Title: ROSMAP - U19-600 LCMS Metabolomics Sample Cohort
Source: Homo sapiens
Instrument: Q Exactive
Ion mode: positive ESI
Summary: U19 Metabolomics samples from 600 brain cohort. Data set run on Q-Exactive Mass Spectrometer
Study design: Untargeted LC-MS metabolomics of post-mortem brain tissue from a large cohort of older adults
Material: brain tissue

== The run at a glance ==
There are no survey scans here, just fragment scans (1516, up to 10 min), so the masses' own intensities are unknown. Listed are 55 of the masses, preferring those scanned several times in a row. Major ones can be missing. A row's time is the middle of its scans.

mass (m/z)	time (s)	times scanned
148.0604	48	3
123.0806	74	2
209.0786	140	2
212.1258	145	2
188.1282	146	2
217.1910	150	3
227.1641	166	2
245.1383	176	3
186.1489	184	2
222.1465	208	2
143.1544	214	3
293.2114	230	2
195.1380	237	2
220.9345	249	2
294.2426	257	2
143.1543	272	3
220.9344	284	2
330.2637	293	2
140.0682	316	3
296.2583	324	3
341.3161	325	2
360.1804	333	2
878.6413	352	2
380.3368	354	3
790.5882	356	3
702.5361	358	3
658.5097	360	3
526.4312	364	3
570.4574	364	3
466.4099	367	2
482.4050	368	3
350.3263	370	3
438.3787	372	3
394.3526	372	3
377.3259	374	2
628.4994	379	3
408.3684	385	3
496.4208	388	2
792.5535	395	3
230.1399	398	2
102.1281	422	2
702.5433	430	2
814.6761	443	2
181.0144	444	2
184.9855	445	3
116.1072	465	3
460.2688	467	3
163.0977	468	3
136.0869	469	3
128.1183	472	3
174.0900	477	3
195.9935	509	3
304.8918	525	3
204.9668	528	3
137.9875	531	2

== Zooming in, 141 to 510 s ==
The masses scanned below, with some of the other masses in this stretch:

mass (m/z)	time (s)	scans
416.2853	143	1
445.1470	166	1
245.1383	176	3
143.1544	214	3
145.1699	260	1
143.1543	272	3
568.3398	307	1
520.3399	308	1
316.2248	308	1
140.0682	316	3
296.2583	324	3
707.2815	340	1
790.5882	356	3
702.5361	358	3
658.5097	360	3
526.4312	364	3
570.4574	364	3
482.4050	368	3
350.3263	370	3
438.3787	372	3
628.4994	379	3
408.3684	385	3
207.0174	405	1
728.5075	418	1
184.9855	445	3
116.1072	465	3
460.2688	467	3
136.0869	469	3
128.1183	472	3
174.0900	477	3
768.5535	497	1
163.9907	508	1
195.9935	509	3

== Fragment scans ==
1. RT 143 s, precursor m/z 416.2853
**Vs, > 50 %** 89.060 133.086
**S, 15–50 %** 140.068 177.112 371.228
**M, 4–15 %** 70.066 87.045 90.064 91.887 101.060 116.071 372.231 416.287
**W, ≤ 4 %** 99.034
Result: C18H42NO9+; most likely C18H38O9 as [M+NH4]+. No structure assigned. Class: Organooxygen compounds.
Possible structures for C18H38O9 [M+NH4]+ (probability):
  3,6,9,12,15,18,21,24-octaoxahexacosan-1-ol, CCOCCOCCOCCOCCOCCOCCOCCOCCO: 0.41
  not listed: 0.59
Fragment ions:
  87.045 C4H7O2+
  89.060 C4H9O2+
  101.060 C5H9O2+
  133.086 C6H13O3+
  177.112 C8H17O4+
  371.228 C16H35O9+
  416.287 C18H42NO9+ (precursor)

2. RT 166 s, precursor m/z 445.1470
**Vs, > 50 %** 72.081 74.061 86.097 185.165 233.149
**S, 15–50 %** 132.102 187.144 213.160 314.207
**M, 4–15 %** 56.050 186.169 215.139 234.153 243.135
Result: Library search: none. Formula: undetermined. Fragments with one fitting formula: 132.102 C6H14NO2+, 86.097 C5H12N+, 74.061 C3H8NO+. Commonly read as 86.097 (leucine or isoleucine immonium), though other structures fit.

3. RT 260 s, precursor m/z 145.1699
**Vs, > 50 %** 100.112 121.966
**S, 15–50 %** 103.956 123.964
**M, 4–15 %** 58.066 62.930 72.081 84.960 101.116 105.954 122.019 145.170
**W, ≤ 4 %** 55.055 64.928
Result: C8H21N2+; most likely C8H20N2 as [M+H]+. No structure assigned. Much of the strong signal is not assigned to this ion.

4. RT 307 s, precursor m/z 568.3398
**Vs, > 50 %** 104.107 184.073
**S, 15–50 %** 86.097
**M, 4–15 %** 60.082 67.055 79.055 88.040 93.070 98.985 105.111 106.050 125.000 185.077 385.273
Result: [M+H]+ of LPC 22:6, C30H50NO7P (rule-based lipid annotation).
Fragment ions:
  60.082 C3H10N+
  67.055 C5H7+
  79.055 C6H7+
  86.097 C5H12N+
  88.040 C3H6NO2+
  93.070 C7H9+
  98.985 H4O4P+
  104.107 C5H14NO+
  106.050 C3H8NO3+
  125.000 C2H6O4P+
  184.073 C5H15NO4P+
  385.273 C18H42O6P+

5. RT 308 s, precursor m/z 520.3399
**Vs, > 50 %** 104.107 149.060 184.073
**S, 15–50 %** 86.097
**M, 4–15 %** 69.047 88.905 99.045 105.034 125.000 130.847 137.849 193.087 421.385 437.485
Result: Lipid: LPC 18:2 (C26H50NO7P, [M+H]+).
Fragment ions:
  86.097 C5H12N+
  99.045 C5H7O2+
  104.107 C5H14NO+
  105.034 C7H5O+
  125.000 C2H6O4P+
  149.060 C9H9O2+
  184.073 C5H15NO4P+
  193.087 C11H13O3+

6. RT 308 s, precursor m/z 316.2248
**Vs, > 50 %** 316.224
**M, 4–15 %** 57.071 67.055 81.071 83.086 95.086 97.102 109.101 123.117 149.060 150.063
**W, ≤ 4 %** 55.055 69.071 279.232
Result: Ion formula C18H31NNaO2+; adduct and structure open. This ion alone may not settle the call.
Fragment ions:
  55.055 C4H7+
  57.071 C4H9+
  67.055 C5H7+
  69.071 C5H9+
  81.071 C6H9+
  83.086 C6H11+
  95.086 C7H11+
  97.102 C7H13+
  109.101 C8H13+
  123.117 C9H15+
  149.060 C9H9O2+
  279.232 C18H31O2+
  316.224 C18H31NNaO2+ (precursor)

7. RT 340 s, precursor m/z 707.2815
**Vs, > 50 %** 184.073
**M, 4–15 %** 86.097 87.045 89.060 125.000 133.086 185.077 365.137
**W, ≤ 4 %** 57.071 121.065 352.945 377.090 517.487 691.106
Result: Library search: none. Formula: undetermined. Fragments with one fitting formula: 133.086 C6H13O3+, 89.060 C4H9O2+, 87.045 C4H7O2+, 86.097 C5H12N+.

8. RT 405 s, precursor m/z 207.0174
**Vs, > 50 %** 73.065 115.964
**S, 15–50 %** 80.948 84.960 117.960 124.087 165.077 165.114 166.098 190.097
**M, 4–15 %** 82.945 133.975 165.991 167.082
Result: Likely inorganic or metal-containing ion.

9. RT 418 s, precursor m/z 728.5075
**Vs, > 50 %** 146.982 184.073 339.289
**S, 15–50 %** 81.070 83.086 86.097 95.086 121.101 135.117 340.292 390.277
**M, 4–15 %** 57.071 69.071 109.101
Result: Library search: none. Formula: undetermined. Fragments with one fitting formula: 121.101 C9H13+, 109.101 C8H13+, 95.086 C7H11+, 86.097 C5H12N+, 83.086 C6H11+, 81.070 C6H9+.

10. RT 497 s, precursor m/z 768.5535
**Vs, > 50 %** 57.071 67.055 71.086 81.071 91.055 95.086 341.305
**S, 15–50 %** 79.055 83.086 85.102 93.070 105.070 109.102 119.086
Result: Ion formula C43H79NO8P+; adduct and structure open. Class: Glycerophospholipids.
Fragment ions:
  57.071 C4H9+
  67.055 C5H7+
  71.086 C5H11+
  79.055 C6H7+
  81.071 C6H9+
  83.086 C6H11+
  85.102 C6H13+
  91.055 C7H7+
  93.070 C7H9+
  95.086 C7H11+
  105.070 C8H9+
  109.102 C8H13+
  119.086 C9H11+

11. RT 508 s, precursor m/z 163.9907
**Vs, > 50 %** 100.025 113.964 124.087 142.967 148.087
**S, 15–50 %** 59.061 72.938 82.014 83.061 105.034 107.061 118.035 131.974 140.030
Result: Likely iron adduct ion: FeC5H6N3+.

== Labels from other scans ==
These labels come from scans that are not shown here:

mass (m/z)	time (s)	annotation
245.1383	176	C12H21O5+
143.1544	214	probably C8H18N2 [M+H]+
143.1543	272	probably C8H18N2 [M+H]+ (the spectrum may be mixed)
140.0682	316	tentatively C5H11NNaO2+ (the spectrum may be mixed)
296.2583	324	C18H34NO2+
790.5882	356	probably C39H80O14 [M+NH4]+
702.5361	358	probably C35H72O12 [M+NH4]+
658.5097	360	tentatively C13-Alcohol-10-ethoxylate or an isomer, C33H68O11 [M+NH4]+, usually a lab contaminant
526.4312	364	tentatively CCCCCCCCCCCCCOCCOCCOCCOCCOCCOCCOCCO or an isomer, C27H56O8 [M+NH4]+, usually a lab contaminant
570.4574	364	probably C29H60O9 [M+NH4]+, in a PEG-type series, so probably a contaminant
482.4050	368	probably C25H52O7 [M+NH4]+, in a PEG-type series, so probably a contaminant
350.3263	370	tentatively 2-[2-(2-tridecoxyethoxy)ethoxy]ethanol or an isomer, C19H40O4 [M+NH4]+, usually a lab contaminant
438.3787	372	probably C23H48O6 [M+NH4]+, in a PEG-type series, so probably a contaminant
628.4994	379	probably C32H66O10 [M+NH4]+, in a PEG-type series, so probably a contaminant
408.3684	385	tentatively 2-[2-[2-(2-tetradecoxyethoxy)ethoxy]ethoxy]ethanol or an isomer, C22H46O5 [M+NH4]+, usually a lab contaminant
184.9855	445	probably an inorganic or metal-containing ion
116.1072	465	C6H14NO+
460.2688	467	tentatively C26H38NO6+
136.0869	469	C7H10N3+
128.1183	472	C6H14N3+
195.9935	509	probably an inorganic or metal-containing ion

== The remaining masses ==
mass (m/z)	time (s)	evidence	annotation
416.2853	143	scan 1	probably C18H38O9 [M+NH4]+
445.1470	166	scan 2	unlabelled
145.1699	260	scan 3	probably C8H20N2 [M+H]+ (the spectrum may be mixed)
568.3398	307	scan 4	LPC 22:6, C30H50NO7P [M+H]+
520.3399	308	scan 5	LPC 18:2, C26H50NO7P [M+H]+
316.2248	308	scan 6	probably C18H31NNaO2+
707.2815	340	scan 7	unlabelled
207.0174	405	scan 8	probably an inorganic or metal-containing ion
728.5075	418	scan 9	unlabelled
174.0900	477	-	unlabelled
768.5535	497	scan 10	C43H79NO8P+
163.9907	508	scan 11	probably an iron adduct ion